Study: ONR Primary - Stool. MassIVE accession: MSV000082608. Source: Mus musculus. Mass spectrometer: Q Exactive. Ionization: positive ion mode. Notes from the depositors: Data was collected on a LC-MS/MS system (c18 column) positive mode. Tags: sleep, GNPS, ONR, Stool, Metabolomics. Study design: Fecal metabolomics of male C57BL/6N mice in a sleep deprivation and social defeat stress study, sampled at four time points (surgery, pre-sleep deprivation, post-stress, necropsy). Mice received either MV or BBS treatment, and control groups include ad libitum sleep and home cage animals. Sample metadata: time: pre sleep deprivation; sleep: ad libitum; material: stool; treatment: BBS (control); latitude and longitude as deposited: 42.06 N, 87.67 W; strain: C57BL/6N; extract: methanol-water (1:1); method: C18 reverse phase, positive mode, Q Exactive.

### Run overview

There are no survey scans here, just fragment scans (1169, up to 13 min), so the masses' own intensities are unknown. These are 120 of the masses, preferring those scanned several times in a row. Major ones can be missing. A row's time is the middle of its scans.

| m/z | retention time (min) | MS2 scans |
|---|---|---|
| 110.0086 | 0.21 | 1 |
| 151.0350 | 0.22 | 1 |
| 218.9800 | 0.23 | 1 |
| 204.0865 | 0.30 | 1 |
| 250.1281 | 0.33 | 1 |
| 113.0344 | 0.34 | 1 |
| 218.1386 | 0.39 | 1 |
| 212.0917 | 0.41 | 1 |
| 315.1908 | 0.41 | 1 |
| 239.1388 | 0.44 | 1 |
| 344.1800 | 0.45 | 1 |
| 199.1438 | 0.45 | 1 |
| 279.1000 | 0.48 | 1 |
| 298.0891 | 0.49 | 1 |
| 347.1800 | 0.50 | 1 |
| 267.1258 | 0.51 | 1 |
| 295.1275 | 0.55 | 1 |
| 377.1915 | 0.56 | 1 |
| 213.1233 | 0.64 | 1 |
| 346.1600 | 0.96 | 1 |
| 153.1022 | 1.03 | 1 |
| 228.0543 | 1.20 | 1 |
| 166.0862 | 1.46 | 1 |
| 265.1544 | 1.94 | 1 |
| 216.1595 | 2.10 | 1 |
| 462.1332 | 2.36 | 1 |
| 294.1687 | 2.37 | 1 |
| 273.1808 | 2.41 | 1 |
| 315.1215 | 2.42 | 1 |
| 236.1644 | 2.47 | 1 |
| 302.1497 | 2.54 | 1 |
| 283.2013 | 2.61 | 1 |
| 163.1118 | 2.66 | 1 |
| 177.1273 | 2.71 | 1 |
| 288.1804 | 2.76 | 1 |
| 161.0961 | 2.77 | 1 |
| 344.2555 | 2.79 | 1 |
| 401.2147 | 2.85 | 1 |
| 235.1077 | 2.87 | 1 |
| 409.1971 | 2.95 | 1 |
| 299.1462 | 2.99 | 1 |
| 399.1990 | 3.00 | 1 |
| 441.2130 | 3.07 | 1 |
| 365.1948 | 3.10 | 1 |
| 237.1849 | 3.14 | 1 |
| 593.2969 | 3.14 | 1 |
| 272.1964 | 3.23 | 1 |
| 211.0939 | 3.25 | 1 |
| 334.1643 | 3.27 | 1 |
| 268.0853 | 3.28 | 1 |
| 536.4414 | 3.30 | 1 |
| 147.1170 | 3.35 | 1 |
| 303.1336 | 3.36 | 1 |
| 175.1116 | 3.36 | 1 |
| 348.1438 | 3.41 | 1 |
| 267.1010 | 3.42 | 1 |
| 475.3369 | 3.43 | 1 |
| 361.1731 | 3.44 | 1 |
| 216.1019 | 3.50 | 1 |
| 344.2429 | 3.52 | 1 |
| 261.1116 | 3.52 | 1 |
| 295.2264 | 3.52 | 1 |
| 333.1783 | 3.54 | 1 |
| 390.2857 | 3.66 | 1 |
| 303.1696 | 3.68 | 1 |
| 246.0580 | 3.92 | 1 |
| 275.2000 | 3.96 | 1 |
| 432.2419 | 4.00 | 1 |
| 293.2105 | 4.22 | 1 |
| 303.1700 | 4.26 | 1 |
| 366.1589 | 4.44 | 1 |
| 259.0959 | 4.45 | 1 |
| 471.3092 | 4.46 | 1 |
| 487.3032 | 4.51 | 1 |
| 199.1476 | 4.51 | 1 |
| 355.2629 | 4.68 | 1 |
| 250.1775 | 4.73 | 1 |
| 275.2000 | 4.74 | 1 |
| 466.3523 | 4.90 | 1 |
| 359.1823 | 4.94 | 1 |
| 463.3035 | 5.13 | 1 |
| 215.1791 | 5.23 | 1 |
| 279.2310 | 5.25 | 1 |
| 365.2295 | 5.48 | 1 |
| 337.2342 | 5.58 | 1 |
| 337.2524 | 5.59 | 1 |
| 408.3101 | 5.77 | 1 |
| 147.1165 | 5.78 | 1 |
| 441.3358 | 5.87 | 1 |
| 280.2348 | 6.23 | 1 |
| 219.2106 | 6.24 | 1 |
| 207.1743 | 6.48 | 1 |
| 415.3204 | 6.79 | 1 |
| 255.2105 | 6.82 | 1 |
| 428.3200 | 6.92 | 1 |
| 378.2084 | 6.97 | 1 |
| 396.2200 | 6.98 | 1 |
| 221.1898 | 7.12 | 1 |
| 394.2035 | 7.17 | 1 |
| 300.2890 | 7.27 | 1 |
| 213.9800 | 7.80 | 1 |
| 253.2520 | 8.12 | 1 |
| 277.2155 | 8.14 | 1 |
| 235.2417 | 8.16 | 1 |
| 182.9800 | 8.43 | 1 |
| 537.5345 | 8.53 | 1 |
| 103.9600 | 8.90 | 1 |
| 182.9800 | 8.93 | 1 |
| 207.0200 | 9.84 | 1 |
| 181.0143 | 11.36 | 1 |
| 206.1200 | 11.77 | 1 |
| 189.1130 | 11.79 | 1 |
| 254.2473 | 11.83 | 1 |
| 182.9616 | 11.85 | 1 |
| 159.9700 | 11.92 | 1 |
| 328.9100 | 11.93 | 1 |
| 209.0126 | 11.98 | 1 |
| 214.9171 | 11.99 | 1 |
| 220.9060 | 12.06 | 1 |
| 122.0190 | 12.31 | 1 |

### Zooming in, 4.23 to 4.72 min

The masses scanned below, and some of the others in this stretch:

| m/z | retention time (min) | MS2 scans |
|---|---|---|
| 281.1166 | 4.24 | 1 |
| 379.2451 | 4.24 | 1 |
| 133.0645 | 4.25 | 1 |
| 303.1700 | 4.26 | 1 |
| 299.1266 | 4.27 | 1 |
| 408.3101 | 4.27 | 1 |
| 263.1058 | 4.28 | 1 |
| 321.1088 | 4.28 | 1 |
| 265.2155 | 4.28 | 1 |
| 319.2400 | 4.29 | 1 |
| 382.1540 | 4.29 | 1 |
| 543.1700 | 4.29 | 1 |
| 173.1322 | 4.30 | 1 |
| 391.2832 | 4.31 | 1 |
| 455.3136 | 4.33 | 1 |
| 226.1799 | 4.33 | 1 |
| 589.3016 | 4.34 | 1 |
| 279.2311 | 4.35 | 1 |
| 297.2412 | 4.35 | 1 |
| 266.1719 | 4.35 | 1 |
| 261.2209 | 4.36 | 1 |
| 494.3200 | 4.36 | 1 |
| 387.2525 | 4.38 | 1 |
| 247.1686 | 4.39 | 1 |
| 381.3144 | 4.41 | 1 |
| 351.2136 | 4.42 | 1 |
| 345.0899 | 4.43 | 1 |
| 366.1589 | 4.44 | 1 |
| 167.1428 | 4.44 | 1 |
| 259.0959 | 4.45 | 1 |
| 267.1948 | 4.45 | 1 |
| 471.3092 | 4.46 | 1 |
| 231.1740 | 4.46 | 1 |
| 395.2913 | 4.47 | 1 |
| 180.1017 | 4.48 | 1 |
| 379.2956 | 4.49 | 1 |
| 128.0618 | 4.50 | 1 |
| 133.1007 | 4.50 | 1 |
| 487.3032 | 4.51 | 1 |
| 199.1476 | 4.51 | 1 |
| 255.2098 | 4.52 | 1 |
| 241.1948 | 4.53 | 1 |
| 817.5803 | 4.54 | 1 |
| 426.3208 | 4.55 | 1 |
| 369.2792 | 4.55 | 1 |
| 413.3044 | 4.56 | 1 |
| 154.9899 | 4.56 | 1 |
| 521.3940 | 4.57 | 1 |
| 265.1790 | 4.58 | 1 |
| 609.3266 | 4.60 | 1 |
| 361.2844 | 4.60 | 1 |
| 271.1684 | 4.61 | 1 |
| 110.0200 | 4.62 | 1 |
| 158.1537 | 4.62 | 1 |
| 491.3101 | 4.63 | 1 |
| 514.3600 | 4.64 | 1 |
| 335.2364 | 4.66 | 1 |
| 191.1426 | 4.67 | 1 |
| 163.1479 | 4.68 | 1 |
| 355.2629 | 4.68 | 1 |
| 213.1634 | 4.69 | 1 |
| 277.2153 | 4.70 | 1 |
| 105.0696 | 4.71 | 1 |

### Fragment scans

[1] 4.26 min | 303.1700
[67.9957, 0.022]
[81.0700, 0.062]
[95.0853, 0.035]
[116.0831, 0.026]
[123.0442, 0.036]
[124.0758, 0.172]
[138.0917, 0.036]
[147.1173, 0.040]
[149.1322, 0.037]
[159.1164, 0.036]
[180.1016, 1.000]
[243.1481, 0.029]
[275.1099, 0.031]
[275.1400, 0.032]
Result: Best ion formula, uncertain: C17H23N2O3+.
Assigned peaks:
- 81.0700 C6H9+
- 124.0758 C7H10NO+ loss of C10H13NO2
- 180.1016 C10H14NO2+ loss of C7H9NO

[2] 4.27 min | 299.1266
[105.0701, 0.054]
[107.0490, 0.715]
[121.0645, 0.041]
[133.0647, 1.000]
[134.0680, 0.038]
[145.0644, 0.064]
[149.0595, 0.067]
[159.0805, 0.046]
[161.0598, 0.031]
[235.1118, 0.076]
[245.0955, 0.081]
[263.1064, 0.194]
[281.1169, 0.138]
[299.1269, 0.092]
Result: Enterolactone, C18H18O4, [M+H]+, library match (level 2). SMILES O=C1OCC(Cc2cccc(O)c2)C1Cc1cccc(O)c1.
Assigned peaks:
- 105.0701 C8H9+ loss of C10H10O4
- 107.0490 C7H7O+ (piece *Cc1cccc(O)c1)
- 121.0645 C8H9O+ loss of C10H10O3
- 133.0647 C9H9O+ loss of C9H10O3
- 145.0644 C10H9O+ loss of C8H10O3
- 149.0595 C9H9O2+ loss of C9H10O2
- 159.0805 C11H11O+ loss of C7H8O3
- 161.0598 C10H9O2+ loss of C8H10O2
- 235.1118 C17H15O+ loss of CH2O2 + H2O
- 245.0955 C18H13O+ loss of 3 H2O
- 263.1064 C18H15O2+ loss of 2 H2O
- 281.1169 C18H17O3+ loss of H2O
- 299.1269 C18H19O4+ precursor

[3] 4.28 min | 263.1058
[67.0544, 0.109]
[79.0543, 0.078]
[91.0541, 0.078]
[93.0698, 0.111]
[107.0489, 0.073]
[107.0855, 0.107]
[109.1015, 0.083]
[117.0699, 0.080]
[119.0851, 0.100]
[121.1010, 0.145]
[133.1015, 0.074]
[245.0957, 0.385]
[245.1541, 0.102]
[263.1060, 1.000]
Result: Best ion formula, uncertain: C18H15O2+.
Assigned peaks:
- 67.0544 C5H7+ loss of C13H8O2
- 79.0543 C6H7+ loss of C12H8O2
- 91.0541 C7H7+ loss of C11H8O2
- 93.0698 C7H9+ loss of C11H6O2
- 107.0489 C7H7O+ loss of C11H8O
- 117.0699 C9H9+ loss of C9H6O2
- 245.0957 C18H13O+ loss of H2O
- 263.1060 C18H15O2+ precursor

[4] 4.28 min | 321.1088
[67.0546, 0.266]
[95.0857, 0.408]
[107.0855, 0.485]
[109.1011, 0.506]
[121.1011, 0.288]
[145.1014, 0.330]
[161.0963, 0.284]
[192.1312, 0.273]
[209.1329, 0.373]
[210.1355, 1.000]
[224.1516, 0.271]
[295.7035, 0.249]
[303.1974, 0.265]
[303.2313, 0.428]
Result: Elutes with scan 2, and together they fit one molecule, C18H18O4, as [M+H]+ there and [M+Na]+ here. The ion is then C18H18NaO4+.
Assigned peaks:
- 67.0546 C5H7+
- 95.0857 C7H11+
- 107.0855 C8H11+
- 109.1011 C8H13+
- 121.1011 C9H13+
- 145.1014 C11H13+ loss of C7H5NaO4
- 161.0963 C11H13O+ loss of C7H5NaO3
- 209.1329 C16H17+ loss of C2HNaO4

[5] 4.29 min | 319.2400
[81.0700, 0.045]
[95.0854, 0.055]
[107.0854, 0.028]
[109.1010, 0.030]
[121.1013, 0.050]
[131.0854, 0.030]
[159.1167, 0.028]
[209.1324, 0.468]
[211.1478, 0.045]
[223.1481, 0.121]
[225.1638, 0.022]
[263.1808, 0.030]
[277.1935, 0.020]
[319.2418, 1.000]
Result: Best ion formula, uncertain: C24H31+.
Assigned peaks:
- 81.0700 C6H9+
- 95.0854 C7H11+
- 107.0854 C8H11+
- 109.1010 C8H13+
- 121.1013 C9H13+ loss of C15H18
- 131.0854 C10H11+ loss of C14H20
- 159.1167 C12H15+ loss of C12H16
- 209.1324 C16H17+ loss of C8H14
- 211.1478 C16H19+ loss of C8H12
- 223.1481 C17H19+ loss of C7H12
- 225.1638 C17H21+ loss of C7H10
- 319.2418 C24H31+ precursor

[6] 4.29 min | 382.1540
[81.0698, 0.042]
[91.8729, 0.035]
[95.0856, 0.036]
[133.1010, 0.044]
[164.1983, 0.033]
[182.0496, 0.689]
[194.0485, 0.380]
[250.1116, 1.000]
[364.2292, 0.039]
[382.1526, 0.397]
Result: Likely CSc1nc(NCC=C(C)C)c2ncn(C3OC(CO)C(O)C3O)c2n1 (C16H23N5O4S, [M+H]+).
Chance of each structure for C16H23N5O4S [M+H]+:
- CSc1nc(NCC=C(C)C)c2ncn(C3OC(CO)C(O)C3O)c2n1: 0.77
- not listed: 0.23
Assigned peaks:
- 81.0698 C6H9+
- 133.1010 C10H13+
- 182.0496 C6H8N5S+
- 250.1116 C11H16N5S+ (piece *n1cnc2c(NCC=C(C)C)nc(SC)nc21)
- 382.1526 C16H24N5O4S+ precursor

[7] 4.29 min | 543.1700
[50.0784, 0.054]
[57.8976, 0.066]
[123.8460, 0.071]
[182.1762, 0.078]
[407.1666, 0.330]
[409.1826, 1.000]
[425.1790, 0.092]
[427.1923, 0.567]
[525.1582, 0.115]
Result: Losses from the precursor: H2O to 525.1582. Tentative formulas, best first: C22H32NaO14+, score 0.58. If right, neutral C22H32O14, [M+Na]+. If C22H32NaO14+: assigned ions: 525.1582 C22H30NaO13+, 427.1923 C19H32NaO9+, 409.1826 C19H30NaO8+, 407.1666 C19H28NaO8+.

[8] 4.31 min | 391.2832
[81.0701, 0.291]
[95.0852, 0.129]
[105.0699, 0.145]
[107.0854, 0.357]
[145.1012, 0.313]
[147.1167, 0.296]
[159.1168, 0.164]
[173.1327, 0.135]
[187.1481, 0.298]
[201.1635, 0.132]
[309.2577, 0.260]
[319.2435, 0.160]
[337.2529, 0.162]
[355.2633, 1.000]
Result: Losses from the precursor: 2 H2O to 355.2633, 3 H2O to 337.2529. By mass alone: 173.1327 C13H17+, 159.1168 C12H15+, 147.1167 C11H15+, 145.1012 C11H13+, 107.0854 C8H11+, 105.0699 C8H9+, 95.0852 C7H11+, 81.0701 C6H9+.

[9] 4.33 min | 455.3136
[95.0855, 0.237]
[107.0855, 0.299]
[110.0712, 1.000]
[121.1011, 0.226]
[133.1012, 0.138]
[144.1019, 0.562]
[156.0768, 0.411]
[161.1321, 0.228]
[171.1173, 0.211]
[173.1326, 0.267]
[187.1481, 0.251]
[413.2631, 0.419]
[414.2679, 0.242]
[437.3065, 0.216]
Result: By mass alone: 173.1326 C13H17+, 171.1173 C13H15+, 161.1321 C12H17+, 156.0768 C6H10N3O2+, 144.1019 C7H14NO2+, 133.1012 C10H13+, 121.1011 C9H13+, 110.0712 C5H8N3+, 107.0855 C8H11+, 95.0855 C7H11+. Commonly read as 110.0712 (histidine immonium), though other structures fit.

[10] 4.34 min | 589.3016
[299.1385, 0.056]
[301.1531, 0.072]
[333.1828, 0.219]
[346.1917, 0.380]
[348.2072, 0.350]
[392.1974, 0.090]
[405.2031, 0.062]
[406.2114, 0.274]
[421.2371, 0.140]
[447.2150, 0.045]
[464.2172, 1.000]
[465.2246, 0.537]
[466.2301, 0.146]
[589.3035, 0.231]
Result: C33H41N4O6+; most likely C33H40N4O6 as [M+H]+. No structure assigned.
Chance of each structure for C33H40N4O6 [M+H]+:
- CC=C1C(=CC2=NC(=Cc3[nH]c(CC4NC(=O)C(CC)=C4C)c(C)c3CCC(=O)O)C(CCC(=O)O)=C2C)NC(=O)C1C (in silico): 0.10
- not listed: 0.90
Assigned peaks:
- 299.1385 C17H19N2O3+
- 301.1531 C17H21N2O3+
- 333.1828 C21H23N3O+•
- 346.1917 C22H24N3O+
- 348.2072 C22H26N3O+
- 392.1974 C23H26N3O3+ loss of C10H15NO3
- 405.2031 C21H29N2O6+ loss of C12H12N2
- 406.2114 C24H28N3O3+ loss of C9H13NO3
- 464.2172 C26H30N3O5+ loss of C7H11NO
- 465.2246 C26H31N3O5+•
- 589.3035 C33H41N4O6+ precursor

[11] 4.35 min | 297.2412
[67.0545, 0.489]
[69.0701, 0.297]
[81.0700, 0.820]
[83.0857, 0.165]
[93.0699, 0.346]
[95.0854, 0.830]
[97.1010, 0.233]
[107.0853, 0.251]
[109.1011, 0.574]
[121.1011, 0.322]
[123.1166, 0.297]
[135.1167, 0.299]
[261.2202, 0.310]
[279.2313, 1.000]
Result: A weak lead: FA 18:1;O2, C18H34O4, [M+H-H2O]+.
Assigned peaks:
- 67.0545 C5H7+
- 69.0701 C5H9+
- 81.0700 C6H9+
- 83.0857 C6H11+
- 93.0699 C7H9+
- 95.0854 C7H11+
- 97.1010 C7H13+
- 107.0853 C8H11+ loss of C10H22O3
- 109.1011 C8H13+ loss of C10H20O3
- 121.1011 C9H13+ loss of C9H20O3
- 123.1166 C9H15+ loss of C9H18O3
- 135.1167 C10H15+ loss of C8H18O3
- 261.2202 C18H29O+ loss of 2 H2O
- 279.2313 C18H31O2+ loss of H2O

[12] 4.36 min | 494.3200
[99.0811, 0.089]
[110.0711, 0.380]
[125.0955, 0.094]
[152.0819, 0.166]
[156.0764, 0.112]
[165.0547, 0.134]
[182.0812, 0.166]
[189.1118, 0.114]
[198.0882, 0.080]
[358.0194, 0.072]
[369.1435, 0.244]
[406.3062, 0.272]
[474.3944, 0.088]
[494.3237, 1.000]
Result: C26H44N3O6+; most likely C26H43N3O6 as [M+H]+. No structure assigned.
Chance of each structure for C26H43N3O6 [M+H]+:
- CC(=O)N(C(=O)CCCCCCCCCCCCCCCCC(=O)O)C(Cc1cnc[nH]1)C(=O)O (in silico): 0.17
- not listed: 0.83
Assigned peaks:
- 99.0811 C6H11O+
- 110.0711 C5H8N3+
- 125.0955 C8H13O+
- 152.0819 C7H10N3O+
- 156.0764 C6H10N3O2+
- 165.0547 C9H9O3+
- 182.0812 C9H12NO3+
- 189.1118 C9H17O4+
- 198.0882 C10H14O4+•
- 406.3062 C23H40N3O3+ loss of C3H4O3
- 494.3237 C26H44N3O6+ precursor

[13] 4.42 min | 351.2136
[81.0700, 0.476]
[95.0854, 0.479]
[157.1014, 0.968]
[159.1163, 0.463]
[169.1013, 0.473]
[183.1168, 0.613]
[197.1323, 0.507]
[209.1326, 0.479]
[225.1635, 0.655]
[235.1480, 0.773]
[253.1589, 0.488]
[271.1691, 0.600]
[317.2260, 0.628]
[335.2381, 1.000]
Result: Best ion formula, uncertain: C20H31O5+.
Assigned peaks:
- 81.0700 C6H9+
- 95.0854 C7H11+
- 157.1014 C12H13+ loss of C8H18O5
- 159.1163 C12H15+ loss of C8H16O5
- 169.1013 C13H13+
- 183.1168 C14H15+
- 225.1635 C17H21+
- 235.1480 C18H19+
- 253.1589 C18H21O+
- 271.1691 C18H23O2+

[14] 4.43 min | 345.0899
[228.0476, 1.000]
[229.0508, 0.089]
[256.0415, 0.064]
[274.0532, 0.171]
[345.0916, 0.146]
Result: C17H17N2O4S+; most likely C17H16N2O4S as [M+H]+. No structure assigned. A better scan would help confirm this.
Assigned peaks:
- 228.0476 C13H10NOS+ loss of C4H7NO3
- 256.0415 C14H10NO2S+ loss of C3H7NO2
- 274.0532 C14H12NO3S+ loss of C3H5NO
- 345.0916 C17H17N2O4S+ precursor

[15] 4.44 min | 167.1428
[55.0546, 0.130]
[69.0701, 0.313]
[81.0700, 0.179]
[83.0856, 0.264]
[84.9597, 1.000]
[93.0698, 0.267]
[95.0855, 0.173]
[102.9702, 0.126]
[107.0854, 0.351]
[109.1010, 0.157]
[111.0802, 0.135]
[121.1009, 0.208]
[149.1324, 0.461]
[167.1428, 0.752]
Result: Composition C11H19O+; not identified further.
Assigned peaks:
- 55.0546 C4H7+ loss of C7H12O
- 69.0701 C5H9+ loss of C6H10O
- 81.0700 C6H9+ loss of C5H10O
- 83.0856 C6H11+ loss of C5H8O
- 93.0698 C7H9+ loss of C4H10O
- 95.0855 C7H11+ loss of C4H8O
- 107.0854 C8H11+ loss of C3H8O
- 109.1010 C8H13+ loss of C3H6O
- 111.0802 C7H11O+ loss of C4H8
- 121.1009 C9H13+ loss of C2H6O
- 149.1324 C11H17+ loss of H2O
- 167.1428 C11H19O+ precursor

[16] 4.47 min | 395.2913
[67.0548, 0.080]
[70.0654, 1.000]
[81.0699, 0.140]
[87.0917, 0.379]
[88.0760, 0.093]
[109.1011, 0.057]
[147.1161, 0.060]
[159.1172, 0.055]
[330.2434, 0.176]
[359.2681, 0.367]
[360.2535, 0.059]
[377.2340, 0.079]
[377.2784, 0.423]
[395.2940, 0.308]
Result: C22H39N2O4+; most likely C22H38N2O4 as [M+H]+. No structure assigned.
Assigned peaks:
- 67.0548 C5H7+
- 70.0654 C4H8N+
- 81.0699 C6H9+
- 87.0917 C4H11N2+
- 88.0760 C4H10NO+
- 109.1011 C8H13+
- 147.1161 C11H15+
- 159.1172 C12H15+
- 330.2434 C21H32NO2+
- 359.2681 C22H35N2O2+ loss of 2 H2O
- 360.2535 C22H34NO3+ loss of H2O + NH3
- 377.2784 C22H37N2O3+ loss of H2O
- 395.2940 C22H39N2O4+ precursor

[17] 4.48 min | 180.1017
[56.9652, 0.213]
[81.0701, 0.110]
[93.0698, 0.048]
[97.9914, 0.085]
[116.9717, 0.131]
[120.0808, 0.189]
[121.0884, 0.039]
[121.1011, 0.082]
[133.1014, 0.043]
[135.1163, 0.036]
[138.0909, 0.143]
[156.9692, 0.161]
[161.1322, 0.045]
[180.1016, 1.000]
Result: Composition C10H14NO2+; not identified further.

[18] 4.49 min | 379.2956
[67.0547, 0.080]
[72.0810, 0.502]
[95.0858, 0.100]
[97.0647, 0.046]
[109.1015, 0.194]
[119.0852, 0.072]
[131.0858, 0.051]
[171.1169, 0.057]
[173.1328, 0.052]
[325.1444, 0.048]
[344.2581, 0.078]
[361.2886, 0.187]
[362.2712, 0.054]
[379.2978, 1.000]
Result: Losses from the precursor: H2O + NH3 to 344.2581. By mass alone: 173.1328 C13H17+, 171.1169 C13H15+, 131.0858 C10H11+, 119.0852 C9H11+, 109.1015 C8H13+, 97.0647 C6H9O+, 95.0858 C7H11+, 72.0810 C4H10N+, 67.0547 C5H7+.

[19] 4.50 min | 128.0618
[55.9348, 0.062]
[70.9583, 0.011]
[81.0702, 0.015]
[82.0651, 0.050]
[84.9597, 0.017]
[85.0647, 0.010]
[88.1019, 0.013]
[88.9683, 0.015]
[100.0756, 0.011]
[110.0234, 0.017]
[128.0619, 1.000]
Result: Likely inorganic or metal-containing ion. A better scan would help confirm this.

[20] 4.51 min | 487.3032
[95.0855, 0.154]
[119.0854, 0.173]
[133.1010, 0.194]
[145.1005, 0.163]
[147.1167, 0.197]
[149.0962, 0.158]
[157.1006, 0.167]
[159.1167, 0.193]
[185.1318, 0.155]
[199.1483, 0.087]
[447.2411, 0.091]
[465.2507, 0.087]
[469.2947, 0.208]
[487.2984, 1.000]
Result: Tentative formulas, best first: C29H43O6+, score 0.84. If C29H43O6+: fragments: 469.2947 C29H41O5+, 199.1483 C15H19+, 185.1318 C14H17+, 159.1167 C12H15+, 157.1006 C12H13+, 149.0962 C10H13O+, 147.1167 C11H15+, 145.1005 C11H13+, 133.1010 C10H13+, 119.0854 C9H11+, 95.0855 C7H11+.

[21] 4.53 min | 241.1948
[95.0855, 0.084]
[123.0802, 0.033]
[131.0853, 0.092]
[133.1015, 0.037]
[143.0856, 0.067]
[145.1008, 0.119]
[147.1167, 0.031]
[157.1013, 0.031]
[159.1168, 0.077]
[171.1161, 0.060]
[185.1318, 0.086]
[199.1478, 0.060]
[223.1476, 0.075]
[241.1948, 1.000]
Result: C18H25+; most likely C18H28O2 as [M+H-2H2O]+. No structure assigned.
Chance of each structure:
- 19 norandrosterone, CC12CCC3C4CCC(O)CC4CCC3C1CCC2=O as [M+H-2H2O]+: 0.26
- CC1=C2CCC3C4=C(CCC3C2CC1)CC(O)CC4 as [M+H-H2O]+: 0.08
- CC12CCC3C4=C(CCCC4)CCC3C1CCC2=O as [M+H-H2O]+: 0.03
- not listed: 0.63
Assigned peaks:
- 95.0855 C7H11+ loss of C11H14
- 131.0853 C10H11+ loss of C8H14
- 133.1015 C10H13+ loss of C8H12
- 143.0856 C11H11+ loss of C7H14
- 145.1008 C11H13+ loss of C7H12
- 147.1167 C11H15+ loss of C7H10
- 157.1013 C12H13+ loss of C6H12
- 159.1168 C12H15+ loss of C6H10
- 171.1161 C13H15+ loss of C5H10
- 185.1318 C14H17+ loss of C4H8
- 199.1478 C15H19+ loss of C3H6
- 241.1948 C18H25+ precursor

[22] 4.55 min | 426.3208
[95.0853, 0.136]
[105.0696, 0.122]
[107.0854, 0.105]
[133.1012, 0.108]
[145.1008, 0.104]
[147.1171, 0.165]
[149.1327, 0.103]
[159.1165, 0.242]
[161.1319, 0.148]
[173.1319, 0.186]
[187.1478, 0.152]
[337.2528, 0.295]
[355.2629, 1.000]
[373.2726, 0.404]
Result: Likely Muricholic acid, CC(CCC(=O)O)C1CCC2C3C(O)C(O)C4CC(O)CCC4(C)C3CCC12C (C24H40O5, [M+NH4]+).
Chance of each structure for C24H40O5 [M+NH4]+:
- Muricholic acid, CC(CCC(=O)O)C1CCC2C3C(O)C(O)C4CC(O)CCC4(C)C3CCC12C: 0.73
- CC(CCC(=O)O)C1CCC2C3C(O)CC4CC(O)CCC4(C)C3C(O)CC12C: 0.05
- not listed: 0.22
Assigned peaks:
- 95.0853 C7H11+
- 105.0696 C8H9+
- 107.0854 C8H11+
- 133.1012 C10H13+
- 145.1008 C11H13+
- 147.1171 C11H15+
- 149.1327 C11H17+
- 159.1165 C12H15+
- 161.1319 C12H17+
- 173.1319 C13H17+
- 187.1478 C14H19+
- 337.2528 C24H33O+
- 355.2629 C24H35O2+
- 373.2726 C24H37O3+ loss of 2 H2O + NH3

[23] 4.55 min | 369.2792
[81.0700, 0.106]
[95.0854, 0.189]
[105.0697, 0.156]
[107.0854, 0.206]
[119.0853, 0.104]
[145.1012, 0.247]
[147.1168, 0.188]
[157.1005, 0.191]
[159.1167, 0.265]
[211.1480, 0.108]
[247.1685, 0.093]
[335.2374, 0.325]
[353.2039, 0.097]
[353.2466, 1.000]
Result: Best ion formula, uncertain: C25H37O2+.
Assigned peaks:
- 81.0700 C6H9+
- 95.0854 C7H11+
- 105.0697 C8H9+
- 107.0854 C8H11+
- 119.0853 C9H11+
- 145.1012 C11H13+
- 147.1168 C11H15+
- 157.1005 C12H13+
- 159.1167 C12H15+
- 211.1480 C16H19+ loss of C9H18O2
- 247.1685 C16H23O2+ loss of C9H14
- 335.2374 C24H31O+
- 353.2466 C24H33O2+ loss of CH4

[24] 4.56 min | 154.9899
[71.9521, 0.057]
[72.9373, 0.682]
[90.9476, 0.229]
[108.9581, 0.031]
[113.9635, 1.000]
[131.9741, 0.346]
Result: Likely inorganic or metal-containing ion.

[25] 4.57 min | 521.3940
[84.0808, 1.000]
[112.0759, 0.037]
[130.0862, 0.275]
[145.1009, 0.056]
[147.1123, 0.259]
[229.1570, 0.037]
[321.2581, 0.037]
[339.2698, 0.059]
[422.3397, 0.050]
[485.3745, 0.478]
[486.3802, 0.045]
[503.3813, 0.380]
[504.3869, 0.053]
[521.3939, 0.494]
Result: C30H53N2O5+; most likely C30H52N2O5 as [M+H]+. No structure assigned.
Chance of each structure for C30H52N2O5 [M+H]+:
- Lys-CDCA, CC(CCC(=O)NC(CCCCN)C(=O)O)C1CCC2C3C(O)CC4CC(O)CCC4(C)C3CCC12C: 0.05
- CC(CCC(=O)NCCCCC(N)C(=O)O)C1CCC2C3C(O)CC4CC(O)CCC4(C)C3CCC12C (in silico): 0.04
- CC(CCC(=O)NCCCCC(N)C(=O)O)C1CCC2C3CCC4CC(O)CCC4(C)C3CC(O)C12C: 0.04
- CC(CCC(=O)NCCCCC(N)C(=O)O)C1CCC2C3CC(O)C4CC(O)CCC4(C)C3CCC12C (in silico): 0.04
- not listed: 0.83
Assigned peaks:
- 84.0808 C5H10N+
- 130.0862 C6H12NO2+
- 145.1009 C11H13+
- 147.1123 C6H15N2O2+
- 422.3397 C29H44NO+
- 485.3745 C30H49N2O3+ loss of 2 H2O
- 521.3939 C30H53N2O5+ precursor

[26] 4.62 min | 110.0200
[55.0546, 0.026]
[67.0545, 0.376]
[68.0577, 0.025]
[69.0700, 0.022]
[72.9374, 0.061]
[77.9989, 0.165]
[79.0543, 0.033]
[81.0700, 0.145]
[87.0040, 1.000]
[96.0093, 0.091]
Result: No confident match or formula.

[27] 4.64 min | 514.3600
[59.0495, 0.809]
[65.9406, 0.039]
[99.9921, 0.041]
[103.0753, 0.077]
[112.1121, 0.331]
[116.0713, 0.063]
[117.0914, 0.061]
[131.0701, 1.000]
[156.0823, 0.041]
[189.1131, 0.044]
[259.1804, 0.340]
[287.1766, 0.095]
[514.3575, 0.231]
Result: Best ion formula, uncertain: C24H52NO10+.
Assigned peaks:
- 59.0495 C3H7O+
- 103.0753 C5H11O2+
- 117.0914 C6H13O2+
- 131.0701 C6H11O3+
- 514.3575 C24H52NO10+ precursor

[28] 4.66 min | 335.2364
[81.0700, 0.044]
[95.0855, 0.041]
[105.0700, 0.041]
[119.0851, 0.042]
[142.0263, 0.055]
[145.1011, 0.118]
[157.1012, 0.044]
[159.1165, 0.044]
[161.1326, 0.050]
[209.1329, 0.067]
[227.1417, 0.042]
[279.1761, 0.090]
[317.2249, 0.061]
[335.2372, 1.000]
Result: Best ion formula, uncertain: C24H31O+.
Assigned peaks:
- 81.0700 C6H9+
- 95.0855 C7H11+
- 105.0700 C8H9+
- 119.0851 C9H11+
- 145.1011 C11H13+ loss of C13H18O
- 157.1012 C12H13+ loss of C12H18O
- 159.1165 C12H15+ loss of C12H16O
- 161.1326 C12H17+ loss of C12H14O
- 209.1329 C16H17+ loss of C8H14O
- 317.2249 C24H29+ loss of H2O
- 335.2372 C24H31O+ precursor

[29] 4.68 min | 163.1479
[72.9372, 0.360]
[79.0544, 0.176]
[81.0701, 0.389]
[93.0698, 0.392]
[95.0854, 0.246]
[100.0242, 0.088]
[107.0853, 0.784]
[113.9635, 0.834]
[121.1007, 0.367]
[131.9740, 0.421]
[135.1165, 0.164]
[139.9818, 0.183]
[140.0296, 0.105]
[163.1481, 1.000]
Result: Composition C12H19+; not identified further.
Assigned peaks:
- 79.0544 C6H7+ loss of C6H12
- 81.0701 C6H9+ loss of C6H10
- 93.0698 C7H9+ loss of C5H10
- 95.0854 C7H11+ loss of C5H8
- 107.0853 C8H11+ loss of C4H8
- 121.1007 C9H13+ loss of C3H6
- 135.1165 C10H15+ loss of C2H4
- 163.1481 C12H19+ precursor

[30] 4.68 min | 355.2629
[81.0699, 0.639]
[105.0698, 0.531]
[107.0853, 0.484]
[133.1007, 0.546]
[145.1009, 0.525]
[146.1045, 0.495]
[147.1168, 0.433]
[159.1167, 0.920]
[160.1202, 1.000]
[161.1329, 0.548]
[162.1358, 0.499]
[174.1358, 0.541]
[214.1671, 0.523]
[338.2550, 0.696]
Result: Best ion formula, uncertain: C24H35O2+.
Assigned peaks:
- 81.0699 C6H9+
- 105.0698 C8H9+
- 107.0853 C8H11+
- 133.1007 C10H13+
- 145.1009 C11H13+
- 147.1168 C11H15+
- 159.1167 C12H15+ loss of C12H20O2
- 161.1329 C12H17+ loss of C12H18O2

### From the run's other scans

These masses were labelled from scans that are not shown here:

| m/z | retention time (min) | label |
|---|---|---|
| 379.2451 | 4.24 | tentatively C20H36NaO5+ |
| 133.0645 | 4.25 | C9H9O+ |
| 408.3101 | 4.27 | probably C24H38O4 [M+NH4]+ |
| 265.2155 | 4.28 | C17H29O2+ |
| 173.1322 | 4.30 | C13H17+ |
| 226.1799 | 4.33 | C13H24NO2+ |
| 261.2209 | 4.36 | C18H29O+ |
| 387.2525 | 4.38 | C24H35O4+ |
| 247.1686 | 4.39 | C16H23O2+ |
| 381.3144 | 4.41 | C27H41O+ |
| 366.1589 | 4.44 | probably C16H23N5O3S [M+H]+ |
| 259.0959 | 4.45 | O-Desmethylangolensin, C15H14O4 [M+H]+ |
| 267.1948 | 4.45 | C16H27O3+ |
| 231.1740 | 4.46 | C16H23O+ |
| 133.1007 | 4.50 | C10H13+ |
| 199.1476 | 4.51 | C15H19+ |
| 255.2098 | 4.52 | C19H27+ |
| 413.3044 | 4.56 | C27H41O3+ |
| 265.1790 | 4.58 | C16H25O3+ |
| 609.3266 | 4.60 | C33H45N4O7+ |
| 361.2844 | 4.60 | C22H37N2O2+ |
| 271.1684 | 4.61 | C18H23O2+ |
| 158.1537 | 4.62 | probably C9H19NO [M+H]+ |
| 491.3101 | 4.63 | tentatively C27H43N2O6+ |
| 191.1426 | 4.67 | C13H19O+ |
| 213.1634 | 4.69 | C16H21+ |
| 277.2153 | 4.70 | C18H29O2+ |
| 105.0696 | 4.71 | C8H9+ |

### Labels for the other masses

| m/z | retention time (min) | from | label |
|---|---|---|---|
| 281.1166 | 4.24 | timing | probably [M+H-H2O]+ of the molecule that gives 299.1266 (putatively Enterolactone) |
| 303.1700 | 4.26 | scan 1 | tentatively C17H23N2O3+ |
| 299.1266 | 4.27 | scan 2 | putatively Enterolactone, C18H18O4 [M+H]+ |
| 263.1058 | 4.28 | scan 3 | tentatively C18H15O2+ |
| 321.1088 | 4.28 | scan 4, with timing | probably [M+Na]+ of the molecule that gives 299.1266 (putatively Enterolactone) |
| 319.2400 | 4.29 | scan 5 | tentatively C24H31+ |
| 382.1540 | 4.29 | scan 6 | likely CSc1nc(NCC=C(C)C)c2ncn(C3OC(CO)C(O)C3O)c2n1, C16H23N5O4S [M+H]+ |
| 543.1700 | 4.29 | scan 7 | unassigned |
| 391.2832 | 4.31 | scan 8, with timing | probably [M+H]+ of the molecule that gives 408.3101 (C24H38O4) |
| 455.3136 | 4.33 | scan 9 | unassigned |
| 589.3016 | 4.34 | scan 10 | probably C33H40N4O6 [M+H]+ |
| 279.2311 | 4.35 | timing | probably [M+H-2H2O]+ of the molecule that gives 297.2412 (tentatively FA 18:1;O2) |
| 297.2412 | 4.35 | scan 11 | tentatively FA 18:1;O2, C18H34O4 [M+H-H2O]+ |
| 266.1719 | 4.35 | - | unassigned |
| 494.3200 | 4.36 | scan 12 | probably C26H43N3O6 [M+H]+ |
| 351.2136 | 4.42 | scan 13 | tentatively C20H31O5+ |
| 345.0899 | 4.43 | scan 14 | probably C17H16N2O4S [M+H]+ |
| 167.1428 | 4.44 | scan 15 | C11H19O+ |
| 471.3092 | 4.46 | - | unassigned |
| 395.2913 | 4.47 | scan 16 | probably C22H38N2O4 [M+H]+ |
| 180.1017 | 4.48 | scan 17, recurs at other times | probably C10H14NO2+ (perhaps background, or a peak's tail) |
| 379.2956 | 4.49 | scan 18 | unassigned |
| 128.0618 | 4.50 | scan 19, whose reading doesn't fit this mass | unassigned |
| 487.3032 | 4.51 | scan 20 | unassigned |
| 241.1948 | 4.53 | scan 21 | probably C18H28O2 [M+H-2H2O]+ |
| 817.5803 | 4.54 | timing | probably [2M+H]+ of the molecule that gives 426.3208 (likely Muricholic acid) |
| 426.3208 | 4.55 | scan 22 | likely Muricholic acid, C24H40O5 [M+NH4]+ |
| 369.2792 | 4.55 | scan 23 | tentatively C25H37O2+ |
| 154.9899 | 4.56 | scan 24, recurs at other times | probably an inorganic or metal-containing ion (perhaps background, or a peak's tail) |
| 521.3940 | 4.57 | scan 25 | probably C30H52N2O5 [M+H]+ |
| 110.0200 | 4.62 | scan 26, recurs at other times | unassigned (perhaps background, or a peak's tail) |
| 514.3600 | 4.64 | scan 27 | tentatively C24H52NO10+ |
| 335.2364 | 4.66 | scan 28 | tentatively C24H31O+ |
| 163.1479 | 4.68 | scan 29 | C12H19+ |
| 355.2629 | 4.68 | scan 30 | tentatively C24H35O2+ |

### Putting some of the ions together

- At 4.27 min, 3 masses probably come from one molecule, putatively Enterolactone (C18H18O4): 299.1266 [M+H]+, 321.1088 [M+Na]+ and 281.1166 [M+H-H2O]+.
- At 4.27 min, 2 masses probably come from one molecule, C24H38O4: 408.3101 [M+NH4]+ and 391.2832 [M+H]+.
- At 4.35 min, 2 masses probably come from one molecule, tentatively FA 18:1;O2 (C18H34O4): 297.2412 [M+H-H2O]+ and 279.2311 [M+H-2H2O]+.
- At 4.55 min, 2 masses probably come from one molecule, likely Muricholic acid (C24H40O5): 426.3208 [M+NH4]+ and 817.5803 [2M+H]+.